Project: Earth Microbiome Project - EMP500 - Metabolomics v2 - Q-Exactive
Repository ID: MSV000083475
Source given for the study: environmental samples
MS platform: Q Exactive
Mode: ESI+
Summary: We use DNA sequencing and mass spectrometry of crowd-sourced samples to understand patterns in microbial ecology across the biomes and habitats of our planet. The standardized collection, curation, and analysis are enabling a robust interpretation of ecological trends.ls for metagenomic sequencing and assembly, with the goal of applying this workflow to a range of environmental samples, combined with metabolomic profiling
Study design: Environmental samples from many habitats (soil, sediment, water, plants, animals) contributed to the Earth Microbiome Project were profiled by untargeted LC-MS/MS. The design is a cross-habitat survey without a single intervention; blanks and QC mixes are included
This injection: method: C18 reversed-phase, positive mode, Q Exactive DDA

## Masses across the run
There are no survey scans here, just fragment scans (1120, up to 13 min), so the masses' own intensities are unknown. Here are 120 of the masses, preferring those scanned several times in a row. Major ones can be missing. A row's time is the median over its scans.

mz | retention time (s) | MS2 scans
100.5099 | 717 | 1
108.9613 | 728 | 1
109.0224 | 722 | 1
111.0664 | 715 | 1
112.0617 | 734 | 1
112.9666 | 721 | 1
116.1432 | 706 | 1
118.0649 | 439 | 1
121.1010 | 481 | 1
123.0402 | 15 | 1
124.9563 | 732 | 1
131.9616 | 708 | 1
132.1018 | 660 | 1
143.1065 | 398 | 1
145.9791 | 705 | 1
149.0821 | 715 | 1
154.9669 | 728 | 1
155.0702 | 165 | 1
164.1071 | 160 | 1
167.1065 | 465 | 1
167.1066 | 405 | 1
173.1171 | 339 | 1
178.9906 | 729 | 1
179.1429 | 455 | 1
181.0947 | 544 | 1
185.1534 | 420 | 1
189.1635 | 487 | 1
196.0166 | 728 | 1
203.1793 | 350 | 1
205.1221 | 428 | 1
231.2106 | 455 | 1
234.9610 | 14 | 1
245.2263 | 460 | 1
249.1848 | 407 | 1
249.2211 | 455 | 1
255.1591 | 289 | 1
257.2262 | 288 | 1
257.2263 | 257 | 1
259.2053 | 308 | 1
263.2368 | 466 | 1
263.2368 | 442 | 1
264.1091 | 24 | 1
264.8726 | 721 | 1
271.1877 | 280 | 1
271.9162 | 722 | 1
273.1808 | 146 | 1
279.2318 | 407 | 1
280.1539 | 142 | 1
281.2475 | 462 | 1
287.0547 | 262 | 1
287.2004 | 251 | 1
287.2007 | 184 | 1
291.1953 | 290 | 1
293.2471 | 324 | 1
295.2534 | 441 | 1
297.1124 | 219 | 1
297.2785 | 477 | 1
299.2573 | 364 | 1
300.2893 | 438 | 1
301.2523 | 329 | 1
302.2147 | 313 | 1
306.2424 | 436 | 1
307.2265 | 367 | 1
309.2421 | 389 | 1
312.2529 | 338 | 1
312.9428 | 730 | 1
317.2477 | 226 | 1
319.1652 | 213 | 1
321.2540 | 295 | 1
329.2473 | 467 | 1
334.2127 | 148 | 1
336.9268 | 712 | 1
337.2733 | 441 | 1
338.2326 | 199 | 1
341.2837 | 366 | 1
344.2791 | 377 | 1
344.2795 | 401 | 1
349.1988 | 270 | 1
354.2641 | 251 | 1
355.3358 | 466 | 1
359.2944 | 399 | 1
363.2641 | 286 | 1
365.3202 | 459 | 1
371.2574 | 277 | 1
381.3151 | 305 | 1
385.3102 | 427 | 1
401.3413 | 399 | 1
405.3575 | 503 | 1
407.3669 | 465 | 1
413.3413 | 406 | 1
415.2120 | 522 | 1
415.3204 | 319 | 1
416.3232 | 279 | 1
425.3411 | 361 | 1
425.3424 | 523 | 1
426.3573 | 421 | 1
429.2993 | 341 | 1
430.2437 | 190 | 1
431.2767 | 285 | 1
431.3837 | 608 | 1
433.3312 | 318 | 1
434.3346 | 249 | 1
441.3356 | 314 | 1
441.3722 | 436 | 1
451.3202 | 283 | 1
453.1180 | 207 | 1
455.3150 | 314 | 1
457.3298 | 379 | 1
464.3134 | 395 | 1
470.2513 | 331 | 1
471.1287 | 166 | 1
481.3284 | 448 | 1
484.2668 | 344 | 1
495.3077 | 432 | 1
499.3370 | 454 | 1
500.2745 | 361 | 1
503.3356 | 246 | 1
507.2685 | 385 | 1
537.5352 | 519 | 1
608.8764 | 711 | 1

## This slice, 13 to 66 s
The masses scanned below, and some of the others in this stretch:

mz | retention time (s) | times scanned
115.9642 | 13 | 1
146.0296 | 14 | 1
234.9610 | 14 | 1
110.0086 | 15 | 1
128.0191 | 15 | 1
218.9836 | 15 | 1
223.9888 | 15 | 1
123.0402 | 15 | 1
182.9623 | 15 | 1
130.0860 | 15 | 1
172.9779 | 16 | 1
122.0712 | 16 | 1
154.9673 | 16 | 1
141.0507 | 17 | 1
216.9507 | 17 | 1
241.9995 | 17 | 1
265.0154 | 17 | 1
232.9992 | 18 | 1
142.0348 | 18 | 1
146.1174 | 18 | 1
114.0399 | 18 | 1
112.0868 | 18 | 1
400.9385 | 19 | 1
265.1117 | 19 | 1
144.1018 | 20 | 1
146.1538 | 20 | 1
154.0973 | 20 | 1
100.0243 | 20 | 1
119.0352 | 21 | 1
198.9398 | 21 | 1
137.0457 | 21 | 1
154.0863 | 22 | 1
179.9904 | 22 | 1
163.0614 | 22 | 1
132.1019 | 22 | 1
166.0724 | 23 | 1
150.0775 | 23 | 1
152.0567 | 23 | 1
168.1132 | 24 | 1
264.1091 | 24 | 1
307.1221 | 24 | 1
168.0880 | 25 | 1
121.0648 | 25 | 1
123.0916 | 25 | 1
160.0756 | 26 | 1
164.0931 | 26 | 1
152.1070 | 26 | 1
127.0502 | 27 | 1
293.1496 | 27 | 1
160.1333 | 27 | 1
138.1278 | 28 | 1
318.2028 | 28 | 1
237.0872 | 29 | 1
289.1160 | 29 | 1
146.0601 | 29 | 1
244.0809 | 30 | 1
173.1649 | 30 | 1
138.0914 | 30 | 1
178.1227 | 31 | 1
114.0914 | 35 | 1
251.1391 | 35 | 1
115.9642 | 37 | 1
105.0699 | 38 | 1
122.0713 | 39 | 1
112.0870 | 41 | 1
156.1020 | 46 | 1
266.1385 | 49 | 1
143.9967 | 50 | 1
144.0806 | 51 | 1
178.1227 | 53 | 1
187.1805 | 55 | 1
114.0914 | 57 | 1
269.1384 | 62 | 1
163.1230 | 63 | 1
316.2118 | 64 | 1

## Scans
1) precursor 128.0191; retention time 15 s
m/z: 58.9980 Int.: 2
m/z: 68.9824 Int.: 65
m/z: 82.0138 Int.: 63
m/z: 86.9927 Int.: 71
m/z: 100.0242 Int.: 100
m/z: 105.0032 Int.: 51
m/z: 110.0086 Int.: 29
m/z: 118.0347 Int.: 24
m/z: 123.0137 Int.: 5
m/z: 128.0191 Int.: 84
Likely magnesium adduct ion: MgC3H6NO3+. (p = 0.69)

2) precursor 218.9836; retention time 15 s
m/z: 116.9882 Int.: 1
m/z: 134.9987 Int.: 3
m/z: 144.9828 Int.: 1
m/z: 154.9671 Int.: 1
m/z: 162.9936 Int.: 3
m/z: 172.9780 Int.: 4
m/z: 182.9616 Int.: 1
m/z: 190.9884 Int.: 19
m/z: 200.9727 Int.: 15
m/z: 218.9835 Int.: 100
Likely inorganic or metal-containing ion. A better scan would help confirm this. (p = 0.78)

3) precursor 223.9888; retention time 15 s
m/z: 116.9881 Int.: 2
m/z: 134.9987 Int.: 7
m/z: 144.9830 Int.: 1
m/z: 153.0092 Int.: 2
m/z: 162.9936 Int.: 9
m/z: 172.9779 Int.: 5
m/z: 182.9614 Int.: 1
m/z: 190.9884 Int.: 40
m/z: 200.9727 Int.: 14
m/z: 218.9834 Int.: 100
Likely metal adduct ion. (p = 0.58)

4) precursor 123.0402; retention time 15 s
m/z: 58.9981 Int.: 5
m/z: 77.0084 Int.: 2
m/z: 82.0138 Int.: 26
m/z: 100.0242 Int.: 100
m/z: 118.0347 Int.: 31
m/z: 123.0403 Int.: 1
Likely magnesium adduct ion: MgC4H7N2O+. (p = 0.89)

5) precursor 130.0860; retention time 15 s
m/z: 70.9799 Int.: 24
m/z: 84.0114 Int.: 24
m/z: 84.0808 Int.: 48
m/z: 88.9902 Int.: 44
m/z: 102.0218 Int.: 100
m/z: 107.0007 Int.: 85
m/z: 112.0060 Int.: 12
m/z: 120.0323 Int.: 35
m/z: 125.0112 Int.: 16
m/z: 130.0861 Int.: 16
Likely formula C6H11NO2 ([M+H]+, ion C6H12NO2+). Some main peaks are unassigned, so the spectrum may be mixed.

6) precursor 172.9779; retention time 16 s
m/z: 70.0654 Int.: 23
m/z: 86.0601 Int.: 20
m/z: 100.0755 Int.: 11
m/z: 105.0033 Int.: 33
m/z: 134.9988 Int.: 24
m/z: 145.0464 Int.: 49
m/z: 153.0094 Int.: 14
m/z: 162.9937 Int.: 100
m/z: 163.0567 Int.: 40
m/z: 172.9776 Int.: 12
Unknown.

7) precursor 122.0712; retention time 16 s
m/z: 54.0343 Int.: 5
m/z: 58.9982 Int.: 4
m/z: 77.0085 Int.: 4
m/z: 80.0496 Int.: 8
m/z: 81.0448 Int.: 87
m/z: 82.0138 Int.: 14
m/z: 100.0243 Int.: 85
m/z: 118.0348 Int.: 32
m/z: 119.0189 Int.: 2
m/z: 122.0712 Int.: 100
Ion formula C6H8N3+; adduct and structure open. May be an in-source fragment.

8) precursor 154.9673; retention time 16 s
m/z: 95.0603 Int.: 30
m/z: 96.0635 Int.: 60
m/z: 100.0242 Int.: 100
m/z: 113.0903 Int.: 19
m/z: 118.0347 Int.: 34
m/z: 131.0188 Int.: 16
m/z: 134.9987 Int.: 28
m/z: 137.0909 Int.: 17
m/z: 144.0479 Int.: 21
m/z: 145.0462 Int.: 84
Unassigned.

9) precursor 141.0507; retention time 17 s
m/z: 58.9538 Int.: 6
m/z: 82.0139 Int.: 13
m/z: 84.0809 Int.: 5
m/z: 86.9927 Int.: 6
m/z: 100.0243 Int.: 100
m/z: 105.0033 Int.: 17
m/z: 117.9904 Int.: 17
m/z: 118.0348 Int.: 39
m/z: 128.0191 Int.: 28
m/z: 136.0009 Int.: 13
Likely magnesium adduct ion: MgC4H9N2O2+. (p = 0.52)

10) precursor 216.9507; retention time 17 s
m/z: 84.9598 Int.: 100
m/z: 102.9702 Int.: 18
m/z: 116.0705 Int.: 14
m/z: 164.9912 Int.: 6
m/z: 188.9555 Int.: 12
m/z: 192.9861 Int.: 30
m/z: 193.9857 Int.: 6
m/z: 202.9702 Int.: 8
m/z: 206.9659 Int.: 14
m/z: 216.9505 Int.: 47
Likely inorganic or metal-containing ion. (p = 0.80)

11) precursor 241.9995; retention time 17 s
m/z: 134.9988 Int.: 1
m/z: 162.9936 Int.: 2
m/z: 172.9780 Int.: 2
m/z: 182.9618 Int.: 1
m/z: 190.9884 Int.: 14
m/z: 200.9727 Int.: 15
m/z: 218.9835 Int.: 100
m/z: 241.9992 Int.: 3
Likely inorganic or metal-containing ion. (p = 0.80)

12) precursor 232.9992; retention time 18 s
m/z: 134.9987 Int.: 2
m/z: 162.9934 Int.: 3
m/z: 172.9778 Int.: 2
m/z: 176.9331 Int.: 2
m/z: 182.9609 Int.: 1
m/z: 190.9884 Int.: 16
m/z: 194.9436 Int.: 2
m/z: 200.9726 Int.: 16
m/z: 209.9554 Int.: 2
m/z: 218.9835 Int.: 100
Likely inorganic or metal-containing ion. (p = 0.80)

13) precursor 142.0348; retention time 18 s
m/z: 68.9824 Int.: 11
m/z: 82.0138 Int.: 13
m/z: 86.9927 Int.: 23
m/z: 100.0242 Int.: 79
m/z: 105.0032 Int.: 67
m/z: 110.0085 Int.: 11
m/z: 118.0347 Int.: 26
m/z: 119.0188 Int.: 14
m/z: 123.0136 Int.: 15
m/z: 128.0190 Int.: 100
Losses from the precursor: CH4O to 110.0085, C2H2O to 100.0242, C2H4O2 to 82.0138.

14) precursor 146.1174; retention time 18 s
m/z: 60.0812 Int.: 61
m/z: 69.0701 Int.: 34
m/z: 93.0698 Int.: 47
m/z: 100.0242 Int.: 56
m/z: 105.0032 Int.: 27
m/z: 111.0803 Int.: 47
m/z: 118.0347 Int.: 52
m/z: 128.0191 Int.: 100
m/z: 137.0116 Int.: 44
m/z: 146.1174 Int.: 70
Ion formula C7H16NO2+; adduct and structure open.

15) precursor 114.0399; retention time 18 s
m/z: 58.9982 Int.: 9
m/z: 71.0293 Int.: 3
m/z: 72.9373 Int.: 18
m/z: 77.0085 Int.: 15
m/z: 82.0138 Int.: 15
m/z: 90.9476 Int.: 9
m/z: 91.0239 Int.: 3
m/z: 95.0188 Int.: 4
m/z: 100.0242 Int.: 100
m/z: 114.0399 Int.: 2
Likely magnesium adduct ion: MgC3H8NO2+. (p = 0.66)

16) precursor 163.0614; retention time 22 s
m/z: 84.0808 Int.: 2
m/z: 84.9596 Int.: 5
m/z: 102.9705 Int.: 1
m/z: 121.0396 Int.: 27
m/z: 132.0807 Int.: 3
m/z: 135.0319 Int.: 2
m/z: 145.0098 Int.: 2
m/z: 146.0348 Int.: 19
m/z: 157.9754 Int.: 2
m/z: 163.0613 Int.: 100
Likely formula C7H6N4O ([M+H]+, ion C7H7N4O+). (p = 0.95).
Possible structures for C7H6N4O [M+H]+ (probability): 2-amino-4aH-pyrido[2,3-d]pyrimidin-4-one, NC1=NC(=O)C2C=CC=NC2=N1, p=15% | 2-amino-5-methylpyrrolo[2,3-d]pyrimidin-4-one, CC1=C2C(=O)N=C(N)N=C2N=C1, p=8% | 2-amino-4aH-pyrido[3,4-d]pyrimidin-4-one, NC1=NC(=O)C2C=CN=CC2=N1, p=6% | 2-amino-3H-pyrido[4,3-d]pyrimidin-4-one, Nc1nc2ccncc2c(=O)[nH]1, p=4% | none of these, p=67%
Annotated peaks: 121.0396 C6H5N2O+ (CH2N2 lost) | 146.0348 C7H4N3O+ (NH3 lost) | 163.0613 C7H7N4O+ precursor

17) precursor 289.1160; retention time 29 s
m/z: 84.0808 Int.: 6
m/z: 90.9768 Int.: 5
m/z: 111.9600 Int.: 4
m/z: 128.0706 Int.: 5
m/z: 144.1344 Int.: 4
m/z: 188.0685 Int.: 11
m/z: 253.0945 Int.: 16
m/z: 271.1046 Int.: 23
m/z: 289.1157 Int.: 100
Best ion formula, uncertain: C13H18N2NaO4+. This ion alone may not settle the call. (p = 0.70).
Annotated peaks: 84.0808 C5H10N+ | 128.0706 C6H10NO2+ (C7H8NNaO2 lost) | 188.0685 C9H11NNaO2+ (C4H7NO2 lost) | 271.1046 C13H16N2NaO3+ (H2O lost) | 289.1157 C13H18N2NaO4+ precursor

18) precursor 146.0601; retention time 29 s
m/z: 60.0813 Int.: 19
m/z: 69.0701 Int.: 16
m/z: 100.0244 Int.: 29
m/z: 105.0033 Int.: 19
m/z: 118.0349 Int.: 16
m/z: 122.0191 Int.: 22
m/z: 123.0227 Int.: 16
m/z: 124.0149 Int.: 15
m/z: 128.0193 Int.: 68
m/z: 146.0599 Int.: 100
Best ion formula, uncertain: C9H8NO+. A better scan would help confirm this.

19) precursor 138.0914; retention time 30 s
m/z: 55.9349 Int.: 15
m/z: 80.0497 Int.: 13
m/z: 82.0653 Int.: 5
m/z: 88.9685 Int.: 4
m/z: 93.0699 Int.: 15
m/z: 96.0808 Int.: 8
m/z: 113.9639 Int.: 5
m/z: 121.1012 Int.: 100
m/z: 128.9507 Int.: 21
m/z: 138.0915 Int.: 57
Ion formula C8H12NO+; adduct and structure open.

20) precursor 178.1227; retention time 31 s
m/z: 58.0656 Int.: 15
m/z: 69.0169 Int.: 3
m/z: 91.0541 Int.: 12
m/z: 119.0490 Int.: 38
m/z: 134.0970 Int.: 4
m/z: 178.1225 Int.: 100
Ion formula C11H16NO+; adduct and structure open. (p = 1.00). Class: Benzene and substituted derivatives.
Possible structures for C11H16NO [M]+ (probability): (3-formylphenyl)methyl-trimethylazanium, C[N+](C)(C)Cc1cccc(C=O)c1, p=34% | (2-formylphenyl)methyl-trimethylazanium, C[N+](C)(C)Cc1ccccc1C=O, p=27% | trimethyl(phenacyl)azanium, C[N+](C)(C)CC(=O)c1ccccc1, p=16% | (4-formylphenyl)methyl-trimethylazanium, C[N+](C)(C)Cc1ccc(C=O)cc1, p=4% | none of these, p=19%
Annotated peaks: 58.0656 C3H8N+ (C8H8O lost) | 91.0541 C7H7+ (C4H9NO lost) | 119.0490 C8H7O+ (C3H9N lost) | 134.0970 C9H12N+ (C2H4O lost) | 178.1225 C11H16NO+ precursor

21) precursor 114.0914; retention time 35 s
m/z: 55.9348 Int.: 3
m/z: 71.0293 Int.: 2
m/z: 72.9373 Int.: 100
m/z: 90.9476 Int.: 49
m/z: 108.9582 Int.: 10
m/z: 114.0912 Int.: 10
Best ion formula, uncertain: C6H12NO+. Some main peaks are unassigned, so the spectrum may be mixed.

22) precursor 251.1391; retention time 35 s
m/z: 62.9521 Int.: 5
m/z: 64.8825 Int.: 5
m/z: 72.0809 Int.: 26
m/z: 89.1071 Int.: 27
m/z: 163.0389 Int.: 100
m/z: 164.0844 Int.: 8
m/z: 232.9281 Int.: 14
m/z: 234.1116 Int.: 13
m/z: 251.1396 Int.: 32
[M+H]+ of C13H18N2O3: Caffeoyl putrescin, NCCCCNC(=O)C=Cc1ccc(O)c(O)c1. (p = 0.98). Class: Cinnamic acids and derivatives.
Possible structures for C13H18N2O3 [M+H]+ (probability): Caffeoyl putrescin, NCCCCNC(=O)C=Cc1ccc(O)c(O)c1, p=98% | none of these, p=2%
Annotated peaks: 72.0809 C4H10N+ (piece *CCCCN) | 89.1071 C4H13N2+ (piece *NCCCCN) | 163.0389 C9H7O3+ caffeoyl acylium | 234.1116 C13H16NO3+ (NH3 lost) | 251.1396 C13H19N2O3+ precursor

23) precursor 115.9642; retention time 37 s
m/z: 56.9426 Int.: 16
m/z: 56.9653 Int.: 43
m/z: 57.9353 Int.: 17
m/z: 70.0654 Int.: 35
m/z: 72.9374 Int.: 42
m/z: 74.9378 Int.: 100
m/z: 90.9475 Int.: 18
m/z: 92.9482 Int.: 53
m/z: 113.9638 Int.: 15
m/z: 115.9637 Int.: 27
Likely inorganic or metal-containing ion. (p = 0.80)

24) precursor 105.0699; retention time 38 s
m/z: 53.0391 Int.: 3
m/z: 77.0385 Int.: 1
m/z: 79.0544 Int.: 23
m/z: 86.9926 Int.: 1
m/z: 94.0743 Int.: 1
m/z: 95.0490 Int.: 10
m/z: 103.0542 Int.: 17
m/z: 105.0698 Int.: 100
Ion formula C8H9+; adduct and structure open.

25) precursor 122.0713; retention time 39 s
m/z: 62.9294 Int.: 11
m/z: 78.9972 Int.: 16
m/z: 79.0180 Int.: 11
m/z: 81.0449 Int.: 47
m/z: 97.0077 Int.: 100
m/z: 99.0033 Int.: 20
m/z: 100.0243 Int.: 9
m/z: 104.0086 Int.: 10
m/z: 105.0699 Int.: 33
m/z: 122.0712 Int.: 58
Ion formula C6H8N3+; adduct and structure open.

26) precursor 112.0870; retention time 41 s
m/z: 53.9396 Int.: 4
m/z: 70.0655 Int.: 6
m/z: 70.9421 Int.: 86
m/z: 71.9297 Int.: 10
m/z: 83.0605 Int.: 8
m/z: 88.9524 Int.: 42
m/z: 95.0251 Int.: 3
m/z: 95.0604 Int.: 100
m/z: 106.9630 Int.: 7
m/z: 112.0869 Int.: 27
Likely Histamine, NCCc1c[nH]cn1 (C5H9N3, [M+H]+).

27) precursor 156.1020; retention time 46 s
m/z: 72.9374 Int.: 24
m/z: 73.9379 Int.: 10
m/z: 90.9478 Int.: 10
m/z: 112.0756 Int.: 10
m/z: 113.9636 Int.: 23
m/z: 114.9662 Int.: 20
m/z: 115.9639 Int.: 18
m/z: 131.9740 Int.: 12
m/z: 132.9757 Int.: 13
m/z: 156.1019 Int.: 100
Ion formula C8H14NO2+; adduct and structure open. A better scan would help confirm this.

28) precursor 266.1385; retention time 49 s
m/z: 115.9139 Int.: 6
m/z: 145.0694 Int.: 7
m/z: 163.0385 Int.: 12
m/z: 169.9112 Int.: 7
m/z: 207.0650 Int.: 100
Best ion formula, uncertain: C14H20NO4+. (p = 0.90).
Annotated peaks: 163.0385 C9H7O3+ (C5H13NO lost) | 207.0650 C11H11O4+ (C3H9N lost)

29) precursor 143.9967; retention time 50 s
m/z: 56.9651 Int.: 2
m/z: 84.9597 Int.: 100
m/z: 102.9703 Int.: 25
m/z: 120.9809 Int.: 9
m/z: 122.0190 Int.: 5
Likely inorganic or metal-containing ion. (p = 0.80)

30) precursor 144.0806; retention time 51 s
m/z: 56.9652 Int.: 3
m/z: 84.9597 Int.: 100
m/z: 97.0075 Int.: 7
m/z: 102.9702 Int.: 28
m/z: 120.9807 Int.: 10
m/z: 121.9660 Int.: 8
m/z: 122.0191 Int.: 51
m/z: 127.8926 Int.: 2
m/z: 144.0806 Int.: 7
Best ion formula, uncertain: C10H10N+. A better scan would help confirm this. Some main peaks are unassigned, so the spectrum may be mixed.

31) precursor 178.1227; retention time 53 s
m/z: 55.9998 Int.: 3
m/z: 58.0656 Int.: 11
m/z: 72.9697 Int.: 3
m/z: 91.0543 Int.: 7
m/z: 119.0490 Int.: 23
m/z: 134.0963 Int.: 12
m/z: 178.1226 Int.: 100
Ion formula C11H16NO+; adduct and structure open. (p = 1.00).
Possible structures for C11H16NO [M]+ (probability): (3-formylphenyl)methyl-trimethylazanium, C[N+](C)(C)Cc1cccc(C=O)c1, p=34% | (2-formylphenyl)methyl-trimethylazanium, C[N+](C)(C)Cc1ccccc1C=O, p=27% | trimethyl(phenacyl)azanium, C[N+](C)(C)CC(=O)c1ccccc1, p=16% | (4-formylphenyl)methyl-trimethylazanium, C[N+](C)(C)Cc1ccc(C=O)cc1, p=4% | none of these, p=19%
Annotated peaks: 58.0656 C3H8N+ (C8H8O lost) | 91.0543 C7H7+ (C4H9NO lost) | 119.0490 C8H7O+ (C3H9N lost) | 134.0963 C9H12N+ (C2H4O lost) | 178.1226 C11H16NO+ precursor

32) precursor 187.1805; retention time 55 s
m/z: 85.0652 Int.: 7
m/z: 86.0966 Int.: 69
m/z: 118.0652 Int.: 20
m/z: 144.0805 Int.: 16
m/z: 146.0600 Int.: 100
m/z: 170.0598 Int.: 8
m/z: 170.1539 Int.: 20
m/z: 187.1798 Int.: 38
Likely formula C10H22N2O ([M+H]+, ion C10H23N2O+). Some main peaks are unassigned, so the spectrum may be mixed.

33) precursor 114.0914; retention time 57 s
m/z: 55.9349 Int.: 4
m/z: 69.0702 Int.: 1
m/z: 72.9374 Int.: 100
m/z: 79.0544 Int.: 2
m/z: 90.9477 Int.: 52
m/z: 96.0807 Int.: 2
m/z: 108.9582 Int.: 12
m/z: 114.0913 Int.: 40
Best ion formula, uncertain: C6H12NO+. Some main peaks are unassigned, so the spectrum may be mixed.

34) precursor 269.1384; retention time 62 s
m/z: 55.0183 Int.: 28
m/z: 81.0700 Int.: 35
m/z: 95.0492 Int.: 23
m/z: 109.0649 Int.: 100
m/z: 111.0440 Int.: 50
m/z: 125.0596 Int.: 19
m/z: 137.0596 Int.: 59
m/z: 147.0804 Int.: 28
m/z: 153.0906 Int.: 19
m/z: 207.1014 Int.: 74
Ion formula C14H21O5+; adduct and structure open. (p = 0.97).
Annotated peaks: 55.0183 C3H3O+ | 81.0700 C6H9+ (C8H12O5 lost) | 95.0492 C6H7O+ (C8H14O4 lost) | 109.0649 C7H9O+ (C7H12O4 lost) | 111.0440 C6H7O2+ (C8H14O3 lost) | 125.0596 C7H9O2+ (C7H12O3 lost) | 137.0596 C8H9O2+ (C6H12O3 lost) | 147.0804 C10H11O+ (C4H10O4 lost) | 153.0906 C9H13O2+ (C5H8O3 lost) | 207.1014 C12H15O3+ (C2H6O2 lost)

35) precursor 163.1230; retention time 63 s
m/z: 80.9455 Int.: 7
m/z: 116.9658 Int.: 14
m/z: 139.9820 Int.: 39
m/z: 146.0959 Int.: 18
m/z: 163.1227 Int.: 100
Likely formula C10H14N2 ([M+H]+, ion C10H15N2+).

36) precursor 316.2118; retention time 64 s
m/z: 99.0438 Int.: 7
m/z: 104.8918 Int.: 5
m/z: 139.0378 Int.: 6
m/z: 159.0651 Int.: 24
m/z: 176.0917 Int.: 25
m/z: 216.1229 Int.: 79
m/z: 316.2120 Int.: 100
[M+H]+ of C16H29NO5; best candidate, uncertain: COC(=O)CCC(=O)OCCN1C(C)(C)CC(O)CC1(C)C. (p = 0.63).
Possible structures for C16H29NO5 [M+H]+ (probability): COC(=O)CCC(=O)OCCN1C(C)(C)CC(O)CC1(C)C, p=63% | C=C(CC(=O)OC)OOCCN1C(C)(C)CC(O)CC1(C)C, p=6% | COC(=O)CCC(=O)OCCN1C(C)(C)CCC(O)C1(C)C, p=3% | none of these, p=28%
Annotated peaks: 99.0438 C5H7O2+ | 159.0651 C7H11O4+ (C9H19NO lost) | 176.0917 C7H14NO4+ (C9H16O lost) | 216.1229 C10H18NO4+ (C6H12O lost) | 316.2120 C16H30NO5+ precursor

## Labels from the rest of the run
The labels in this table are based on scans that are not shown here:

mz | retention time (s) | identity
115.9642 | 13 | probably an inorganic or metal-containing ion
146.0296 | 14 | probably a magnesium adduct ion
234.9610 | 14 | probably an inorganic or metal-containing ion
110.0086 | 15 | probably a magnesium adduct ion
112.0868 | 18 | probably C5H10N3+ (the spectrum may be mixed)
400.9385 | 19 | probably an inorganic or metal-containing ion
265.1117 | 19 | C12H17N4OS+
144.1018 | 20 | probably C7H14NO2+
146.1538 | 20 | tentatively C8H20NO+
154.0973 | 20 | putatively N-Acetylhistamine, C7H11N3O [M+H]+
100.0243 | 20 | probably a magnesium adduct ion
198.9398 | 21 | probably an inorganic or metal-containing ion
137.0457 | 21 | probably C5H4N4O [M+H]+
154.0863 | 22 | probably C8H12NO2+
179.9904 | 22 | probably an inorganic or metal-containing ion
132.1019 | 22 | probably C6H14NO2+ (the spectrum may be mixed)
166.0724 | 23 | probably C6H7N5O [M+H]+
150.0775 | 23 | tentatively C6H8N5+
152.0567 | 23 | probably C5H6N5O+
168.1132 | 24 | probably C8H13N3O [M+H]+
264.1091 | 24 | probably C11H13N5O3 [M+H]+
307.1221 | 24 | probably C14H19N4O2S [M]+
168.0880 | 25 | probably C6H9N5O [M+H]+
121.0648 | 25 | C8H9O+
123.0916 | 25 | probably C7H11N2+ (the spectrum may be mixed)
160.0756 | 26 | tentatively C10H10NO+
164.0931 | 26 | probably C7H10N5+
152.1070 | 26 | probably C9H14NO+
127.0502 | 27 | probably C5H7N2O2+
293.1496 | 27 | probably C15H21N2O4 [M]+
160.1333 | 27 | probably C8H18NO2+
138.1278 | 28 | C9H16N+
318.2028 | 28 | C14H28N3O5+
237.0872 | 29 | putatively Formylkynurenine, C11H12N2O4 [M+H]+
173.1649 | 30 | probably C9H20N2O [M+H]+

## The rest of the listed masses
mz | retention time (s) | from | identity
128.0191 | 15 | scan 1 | probably a magnesium adduct ion
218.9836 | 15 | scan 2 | probably an inorganic or metal-containing ion
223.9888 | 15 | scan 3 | probably a metal adduct ion
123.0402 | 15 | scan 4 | probably a magnesium adduct ion
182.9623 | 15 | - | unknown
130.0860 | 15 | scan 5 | probably C6H11NO2 [M+H]+ (the spectrum may be mixed)
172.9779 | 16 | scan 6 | unknown
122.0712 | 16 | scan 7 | probably C6H8N3+
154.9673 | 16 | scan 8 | unknown
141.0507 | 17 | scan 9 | probably a magnesium adduct ion
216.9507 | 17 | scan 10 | probably an inorganic or metal-containing ion
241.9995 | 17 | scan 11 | probably an inorganic or metal-containing ion
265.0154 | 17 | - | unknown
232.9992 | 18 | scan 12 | probably an inorganic or metal-containing ion
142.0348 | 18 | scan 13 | unknown
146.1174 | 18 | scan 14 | probably C7H16NO2+
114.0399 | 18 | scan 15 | probably a magnesium adduct ion
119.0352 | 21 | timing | probably [M+H-H2O]+ of the molecule that gives 137.0457 (C5H4N4O)
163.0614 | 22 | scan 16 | probably C7H6N4O [M+H]+
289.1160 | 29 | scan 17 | tentatively C13H18N2NaO4+
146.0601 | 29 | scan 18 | tentatively C9H8NO+
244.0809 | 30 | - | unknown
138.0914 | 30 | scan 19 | probably C8H12NO+
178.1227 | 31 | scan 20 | C11H16NO+
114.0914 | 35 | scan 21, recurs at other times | tentatively C6H12NO+ (the spectrum may be mixed) (perhaps background, or a peak's tail)
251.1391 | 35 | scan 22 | Caffeoyl putrescin, C13H18N2O3 [M+H]+
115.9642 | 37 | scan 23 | probably an inorganic or metal-containing ion
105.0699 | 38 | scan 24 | probably C8H9+
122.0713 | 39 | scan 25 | probably C6H8N3+
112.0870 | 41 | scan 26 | likely Histamine, C5H9N3 [M+H]+
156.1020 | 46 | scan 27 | probably C8H14NO2+
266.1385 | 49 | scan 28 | tentatively C14H20NO4+
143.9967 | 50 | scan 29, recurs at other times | probably an inorganic or metal-containing ion (perhaps background, or a peak's tail)
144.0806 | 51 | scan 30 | tentatively C10H10N+ (the spectrum may be mixed)
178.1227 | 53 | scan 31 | C11H16NO+
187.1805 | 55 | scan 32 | probably C10H22N2O [M+H]+ (the spectrum may be mixed)
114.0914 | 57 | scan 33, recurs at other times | tentatively C6H12NO+ (the spectrum may be mixed) (perhaps background, or a peak's tail)
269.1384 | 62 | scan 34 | C14H21O5+
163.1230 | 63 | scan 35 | probably C10H14N2 [M+H]+
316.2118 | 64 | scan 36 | tentatively COC(=O)CCC(=O)OCCN1C(C)(C)CC(O)CC1(C)C, C16H29NO5 [M+H]+, usually a lab contaminant

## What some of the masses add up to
- At 21 s, 2 masses probably come from one molecule, C5H4N4O: 137.0457 [M+H]+ and 119.0352 [M+H-H2O]+.